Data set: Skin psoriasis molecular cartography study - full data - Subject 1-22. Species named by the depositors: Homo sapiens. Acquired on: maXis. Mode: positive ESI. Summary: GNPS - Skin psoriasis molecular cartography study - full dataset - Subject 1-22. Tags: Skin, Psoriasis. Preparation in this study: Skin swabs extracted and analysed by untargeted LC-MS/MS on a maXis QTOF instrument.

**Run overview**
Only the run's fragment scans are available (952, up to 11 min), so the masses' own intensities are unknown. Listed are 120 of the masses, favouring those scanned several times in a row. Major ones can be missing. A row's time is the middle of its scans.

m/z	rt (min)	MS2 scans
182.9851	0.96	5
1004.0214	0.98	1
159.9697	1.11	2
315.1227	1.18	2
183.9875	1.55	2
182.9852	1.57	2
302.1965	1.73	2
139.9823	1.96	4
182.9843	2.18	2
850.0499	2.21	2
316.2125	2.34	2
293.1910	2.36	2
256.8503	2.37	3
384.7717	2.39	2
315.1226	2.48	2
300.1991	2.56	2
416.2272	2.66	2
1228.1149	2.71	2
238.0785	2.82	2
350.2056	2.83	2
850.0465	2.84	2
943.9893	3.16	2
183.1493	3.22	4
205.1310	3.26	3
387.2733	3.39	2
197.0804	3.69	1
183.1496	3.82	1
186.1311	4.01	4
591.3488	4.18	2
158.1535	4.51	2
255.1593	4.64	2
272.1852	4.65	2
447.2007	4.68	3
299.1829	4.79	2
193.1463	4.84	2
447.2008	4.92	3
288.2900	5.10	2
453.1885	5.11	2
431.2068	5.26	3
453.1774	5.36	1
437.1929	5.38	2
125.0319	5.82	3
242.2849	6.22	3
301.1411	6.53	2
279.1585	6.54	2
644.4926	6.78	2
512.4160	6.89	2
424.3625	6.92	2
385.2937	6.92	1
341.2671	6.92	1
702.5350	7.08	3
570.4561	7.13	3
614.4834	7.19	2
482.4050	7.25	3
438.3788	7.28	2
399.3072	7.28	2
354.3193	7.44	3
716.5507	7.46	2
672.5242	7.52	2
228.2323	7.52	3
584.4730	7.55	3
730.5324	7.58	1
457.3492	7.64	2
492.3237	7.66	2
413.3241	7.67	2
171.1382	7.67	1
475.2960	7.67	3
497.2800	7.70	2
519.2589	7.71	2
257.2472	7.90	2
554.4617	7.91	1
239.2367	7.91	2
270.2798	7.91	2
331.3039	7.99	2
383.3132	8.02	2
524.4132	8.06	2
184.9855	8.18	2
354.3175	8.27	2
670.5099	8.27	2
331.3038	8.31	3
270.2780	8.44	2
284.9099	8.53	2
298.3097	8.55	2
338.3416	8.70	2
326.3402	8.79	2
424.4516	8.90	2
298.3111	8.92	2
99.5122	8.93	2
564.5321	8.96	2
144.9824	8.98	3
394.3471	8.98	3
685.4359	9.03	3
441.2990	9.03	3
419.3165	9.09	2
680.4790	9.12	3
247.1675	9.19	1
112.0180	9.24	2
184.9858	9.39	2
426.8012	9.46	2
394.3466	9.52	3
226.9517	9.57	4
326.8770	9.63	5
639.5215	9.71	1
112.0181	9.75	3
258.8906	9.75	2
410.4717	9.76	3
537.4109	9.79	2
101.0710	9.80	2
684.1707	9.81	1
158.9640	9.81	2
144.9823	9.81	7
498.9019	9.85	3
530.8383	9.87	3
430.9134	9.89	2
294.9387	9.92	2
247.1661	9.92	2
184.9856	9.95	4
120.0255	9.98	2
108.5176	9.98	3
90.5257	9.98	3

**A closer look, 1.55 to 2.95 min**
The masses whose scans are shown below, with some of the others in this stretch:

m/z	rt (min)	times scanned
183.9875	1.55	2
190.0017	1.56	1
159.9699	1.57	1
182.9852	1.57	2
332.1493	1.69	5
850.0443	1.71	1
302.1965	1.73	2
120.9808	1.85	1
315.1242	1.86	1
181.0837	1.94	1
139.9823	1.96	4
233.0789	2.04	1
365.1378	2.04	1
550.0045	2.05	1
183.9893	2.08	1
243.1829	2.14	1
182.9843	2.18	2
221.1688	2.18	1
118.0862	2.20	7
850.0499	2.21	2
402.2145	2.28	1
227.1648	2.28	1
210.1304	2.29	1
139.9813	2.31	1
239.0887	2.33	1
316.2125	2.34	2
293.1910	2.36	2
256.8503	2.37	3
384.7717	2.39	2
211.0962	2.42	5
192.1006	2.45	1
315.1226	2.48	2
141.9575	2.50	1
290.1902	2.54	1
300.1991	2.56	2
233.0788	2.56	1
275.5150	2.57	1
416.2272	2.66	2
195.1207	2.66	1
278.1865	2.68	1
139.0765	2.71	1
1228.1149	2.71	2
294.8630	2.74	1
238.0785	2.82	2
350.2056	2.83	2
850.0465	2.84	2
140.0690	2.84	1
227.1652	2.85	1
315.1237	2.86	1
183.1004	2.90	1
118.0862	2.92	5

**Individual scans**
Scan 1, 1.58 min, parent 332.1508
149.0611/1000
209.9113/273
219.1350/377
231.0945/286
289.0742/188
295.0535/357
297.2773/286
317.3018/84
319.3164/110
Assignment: Tentative composition C18H22NO5+. A better scan would help confirm this. Much of the strong signal is not assigned to this ion.

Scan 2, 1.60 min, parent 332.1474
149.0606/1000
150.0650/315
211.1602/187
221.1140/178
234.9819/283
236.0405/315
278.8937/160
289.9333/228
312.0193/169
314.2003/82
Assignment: Tentative composition C18H22NO5+. A better scan would help confirm this. Much of the strong signal is not assigned to this ion.

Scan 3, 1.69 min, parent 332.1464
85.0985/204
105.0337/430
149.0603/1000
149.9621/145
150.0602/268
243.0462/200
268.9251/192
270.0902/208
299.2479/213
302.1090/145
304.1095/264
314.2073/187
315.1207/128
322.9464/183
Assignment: Losses from the precursor: NH3 to 315.1207. Tentative composition C18H22NO5+. A better scan would help confirm this. Much of the strong signal is not assigned to this ion.

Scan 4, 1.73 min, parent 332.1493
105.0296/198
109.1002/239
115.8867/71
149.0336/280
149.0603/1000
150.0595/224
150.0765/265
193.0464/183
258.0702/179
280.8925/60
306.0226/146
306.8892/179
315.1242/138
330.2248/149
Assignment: Losses from the precursor: NH3 to 315.1242. Tentative composition C18H22NO5+.
Possible structures for C18H18O5 [M+NH4]+ (probability): 17% Diethylene glycol dibenzoate, O=C(OCCOCCOC(=O)c1ccccc1)c1ccccc1; 83% not listed

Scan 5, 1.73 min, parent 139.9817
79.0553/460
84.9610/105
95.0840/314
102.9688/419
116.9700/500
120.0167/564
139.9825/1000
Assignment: Likely inorganic or metal-containing ion. A better scan would help confirm this.

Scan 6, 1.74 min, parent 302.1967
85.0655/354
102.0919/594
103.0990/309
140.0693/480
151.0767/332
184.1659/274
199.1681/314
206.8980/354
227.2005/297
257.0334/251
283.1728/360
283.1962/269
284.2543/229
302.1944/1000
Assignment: Tentative composition C15H28NO5+. The call may need more than this one scan.

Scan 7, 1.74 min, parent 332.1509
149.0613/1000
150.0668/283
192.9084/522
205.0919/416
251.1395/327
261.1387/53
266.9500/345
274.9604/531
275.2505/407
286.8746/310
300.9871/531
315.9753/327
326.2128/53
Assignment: Tentative composition C18H22NO5+. A better scan would help confirm this. Much of the strong signal is not assigned to this ion.

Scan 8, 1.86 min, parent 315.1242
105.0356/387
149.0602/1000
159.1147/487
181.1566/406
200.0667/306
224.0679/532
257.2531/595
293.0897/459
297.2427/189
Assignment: Tentatively Diethylene glycol dibenzoate, O=C(OCCOCCOC(=O)c1ccccc1)c1ccccc1 (C18H18O5, [M+H]+). Much of the strong signal is not assigned to this ion.

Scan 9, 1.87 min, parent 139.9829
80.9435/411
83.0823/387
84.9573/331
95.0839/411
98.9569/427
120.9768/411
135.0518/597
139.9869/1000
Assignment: Likely inorganic or metal-containing ion. A better scan would help confirm this.

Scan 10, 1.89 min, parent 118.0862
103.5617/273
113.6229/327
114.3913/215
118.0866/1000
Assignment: Tentative composition C5H12NO2+. A better scan would help confirm this.

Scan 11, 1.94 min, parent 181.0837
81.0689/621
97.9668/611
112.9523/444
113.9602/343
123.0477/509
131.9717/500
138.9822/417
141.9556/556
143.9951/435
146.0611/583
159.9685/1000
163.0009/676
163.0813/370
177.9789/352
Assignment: Likely inorganic or metal-containing ion. A better scan would help confirm this.

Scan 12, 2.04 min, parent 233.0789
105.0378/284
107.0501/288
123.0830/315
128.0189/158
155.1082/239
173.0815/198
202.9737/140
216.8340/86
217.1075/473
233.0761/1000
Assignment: Tentative composition C11H14NaO4+. Another ion of the same compound would help confirm this.

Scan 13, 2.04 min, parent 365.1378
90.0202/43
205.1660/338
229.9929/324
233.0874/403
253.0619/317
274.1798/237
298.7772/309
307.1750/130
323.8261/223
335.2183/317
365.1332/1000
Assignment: Tentative composition C20H22NaO5+. Another ion of the same compound would help confirm this. Much of the strong signal is not assigned to this ion.

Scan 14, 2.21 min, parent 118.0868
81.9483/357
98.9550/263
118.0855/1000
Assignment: Tentative composition C5H12NO2+. A better scan would help confirm this.

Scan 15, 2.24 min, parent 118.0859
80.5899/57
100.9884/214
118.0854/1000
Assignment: Tentative composition C5H12NO2+. A better scan would help confirm this.

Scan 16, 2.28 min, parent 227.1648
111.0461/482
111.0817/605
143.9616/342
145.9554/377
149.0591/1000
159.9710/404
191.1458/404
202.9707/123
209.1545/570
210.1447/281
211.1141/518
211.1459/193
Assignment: Losses from the precursor: H2O to 209.1545. Tentative composition C13H23O3+. A better scan would help confirm this. Much of the strong signal is not assigned to this ion.

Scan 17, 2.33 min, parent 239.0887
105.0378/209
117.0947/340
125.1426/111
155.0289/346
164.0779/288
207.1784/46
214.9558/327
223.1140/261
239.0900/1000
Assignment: Tentative composition C10H16NaO5+. Another ion of the same compound would help confirm this. Much of the strong signal is not assigned to this ion.

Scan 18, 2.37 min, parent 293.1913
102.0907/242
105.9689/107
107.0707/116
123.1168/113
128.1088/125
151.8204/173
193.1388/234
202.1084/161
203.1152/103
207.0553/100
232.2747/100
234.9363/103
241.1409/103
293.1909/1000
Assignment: Not annotated.

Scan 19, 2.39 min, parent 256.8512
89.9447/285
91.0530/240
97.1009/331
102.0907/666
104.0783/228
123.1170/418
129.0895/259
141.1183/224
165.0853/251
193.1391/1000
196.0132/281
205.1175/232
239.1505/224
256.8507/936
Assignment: Unknown.

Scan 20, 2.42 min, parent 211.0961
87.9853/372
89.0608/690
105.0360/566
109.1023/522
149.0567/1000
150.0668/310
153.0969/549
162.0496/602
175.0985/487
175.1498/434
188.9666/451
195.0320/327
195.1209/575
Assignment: Tentative composition C11H15O4+. A better scan would help confirm this. Much of the strong signal is not assigned to this ion.

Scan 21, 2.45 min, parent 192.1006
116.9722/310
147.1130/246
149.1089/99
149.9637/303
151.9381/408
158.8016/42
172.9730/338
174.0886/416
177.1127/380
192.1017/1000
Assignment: Tentative composition C11H14NO2+. A better scan would help confirm this. Much of the strong signal is not assigned to this ion.

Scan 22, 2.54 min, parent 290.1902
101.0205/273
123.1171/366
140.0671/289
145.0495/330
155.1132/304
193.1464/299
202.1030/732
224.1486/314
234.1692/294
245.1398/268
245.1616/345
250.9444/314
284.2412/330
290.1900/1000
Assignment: Unknown.

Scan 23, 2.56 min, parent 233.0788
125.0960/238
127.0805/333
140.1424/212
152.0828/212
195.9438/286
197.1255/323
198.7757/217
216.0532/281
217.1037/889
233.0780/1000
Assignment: Tentative composition C11H14NaO4+. Another ion of the same compound would help confirm this. Much of the strong signal is not assigned to this ion.

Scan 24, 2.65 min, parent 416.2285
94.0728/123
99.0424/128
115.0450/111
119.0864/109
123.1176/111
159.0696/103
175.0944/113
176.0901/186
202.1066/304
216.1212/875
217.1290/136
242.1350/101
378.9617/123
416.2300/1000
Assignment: Unknown.

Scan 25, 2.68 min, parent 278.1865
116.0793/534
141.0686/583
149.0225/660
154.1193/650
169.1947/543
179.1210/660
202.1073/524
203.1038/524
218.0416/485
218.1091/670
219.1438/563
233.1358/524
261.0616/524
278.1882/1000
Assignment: Not annotated.

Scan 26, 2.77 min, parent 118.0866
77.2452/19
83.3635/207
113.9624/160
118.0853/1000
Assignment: Tentative composition C5H12NO2+. A better scan would help confirm this.

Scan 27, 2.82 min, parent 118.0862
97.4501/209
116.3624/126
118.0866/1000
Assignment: Tentative composition C5H12NO2+. A better scan would help confirm this.

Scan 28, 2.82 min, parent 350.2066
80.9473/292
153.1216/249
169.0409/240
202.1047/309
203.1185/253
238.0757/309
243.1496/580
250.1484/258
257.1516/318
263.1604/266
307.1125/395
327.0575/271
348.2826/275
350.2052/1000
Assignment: Tentative composition C18H28N3O4+. The call may need more than this one scan. Much of the strong signal is not assigned to this ion.

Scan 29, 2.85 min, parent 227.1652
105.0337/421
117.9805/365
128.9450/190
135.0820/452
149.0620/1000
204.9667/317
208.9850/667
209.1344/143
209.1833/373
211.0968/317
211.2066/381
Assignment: Tentative composition C13H23O3+. A better scan would help confirm this. Much of the strong signal is not assigned to this ion.

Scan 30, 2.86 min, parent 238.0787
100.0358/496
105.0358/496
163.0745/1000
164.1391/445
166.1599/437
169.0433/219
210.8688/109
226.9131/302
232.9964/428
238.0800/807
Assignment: Candidate ion formulas, none certain: C8H11F3N3O2+ 0.20.

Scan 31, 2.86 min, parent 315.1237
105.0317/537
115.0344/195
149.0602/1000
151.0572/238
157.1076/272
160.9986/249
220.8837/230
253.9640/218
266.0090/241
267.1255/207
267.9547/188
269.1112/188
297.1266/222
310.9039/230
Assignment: [M+H]+ of C18H18O5; probably Diethylene glycol dibenzoate, O=C(OCCOCCOC(=O)c1ccccc1)c1ccccc1 or a near isomer. Much of the strong signal is not assigned to this ion.

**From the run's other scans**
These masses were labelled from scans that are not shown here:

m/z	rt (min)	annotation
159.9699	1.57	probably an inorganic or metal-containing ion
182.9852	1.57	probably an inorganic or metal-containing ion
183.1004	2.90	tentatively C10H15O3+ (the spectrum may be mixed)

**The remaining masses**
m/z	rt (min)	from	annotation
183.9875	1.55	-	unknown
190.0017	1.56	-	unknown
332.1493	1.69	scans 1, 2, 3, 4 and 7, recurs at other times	tentatively C18H22NO5+ (the spectrum may be mixed) (perhaps background, or a peak's tail)
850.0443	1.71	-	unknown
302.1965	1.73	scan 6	tentatively C15H28NO5+
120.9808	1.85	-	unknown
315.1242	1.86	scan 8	tentatively Diethylene glycol dibenzoate, C18H18O5 [M+H]+ (the spectrum may be mixed), usually a lab contaminant
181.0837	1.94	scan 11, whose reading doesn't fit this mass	unknown
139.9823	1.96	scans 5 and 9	probably an inorganic or metal-containing ion
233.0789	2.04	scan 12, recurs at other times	tentatively C11H14NaO4+ (perhaps background, or a peak's tail)
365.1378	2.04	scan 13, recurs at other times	tentatively C20H22NaO5+ (the spectrum may be mixed) (perhaps background, or a peak's tail)
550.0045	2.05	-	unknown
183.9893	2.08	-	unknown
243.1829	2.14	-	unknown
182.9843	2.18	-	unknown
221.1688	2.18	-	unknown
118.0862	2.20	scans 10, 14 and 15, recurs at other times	tentatively C5H12NO2+ (perhaps background, or a peak's tail)
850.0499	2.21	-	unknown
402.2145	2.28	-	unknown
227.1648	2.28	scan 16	tentatively C13H23O3+ (the spectrum may be mixed)
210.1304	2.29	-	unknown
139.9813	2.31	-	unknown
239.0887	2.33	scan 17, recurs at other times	tentatively C10H16NaO5+ (the spectrum may be mixed) (perhaps background, or a peak's tail)
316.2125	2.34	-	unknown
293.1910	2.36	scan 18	unknown
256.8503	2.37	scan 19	unknown
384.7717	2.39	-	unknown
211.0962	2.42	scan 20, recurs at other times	tentatively C11H15O4+ (the spectrum may be mixed) (perhaps background, or a peak's tail)
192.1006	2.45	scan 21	tentatively C11H14NO2+ (the spectrum may be mixed)
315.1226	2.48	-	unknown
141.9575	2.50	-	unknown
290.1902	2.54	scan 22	unknown
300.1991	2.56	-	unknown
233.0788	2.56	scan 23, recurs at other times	tentatively C11H14NaO4+ (the spectrum may be mixed) (perhaps background, or a peak's tail)
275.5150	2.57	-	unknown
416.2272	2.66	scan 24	unknown
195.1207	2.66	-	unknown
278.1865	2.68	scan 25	unknown
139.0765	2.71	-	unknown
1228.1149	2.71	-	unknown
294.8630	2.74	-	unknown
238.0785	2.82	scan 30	unknown
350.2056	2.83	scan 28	tentatively C18H28N3O4+ (the spectrum may be mixed)
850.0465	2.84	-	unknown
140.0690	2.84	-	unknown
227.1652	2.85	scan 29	tentatively C13H23O3+ (the spectrum may be mixed)
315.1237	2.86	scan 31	likely Diethylene glycol dibenzoate or an isomer, C18H18O5 [M+H]+ (the spectrum may be mixed), usually a lab contaminant
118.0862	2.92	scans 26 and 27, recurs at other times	tentatively C5H12NO2+ (perhaps background, or a peak's tail)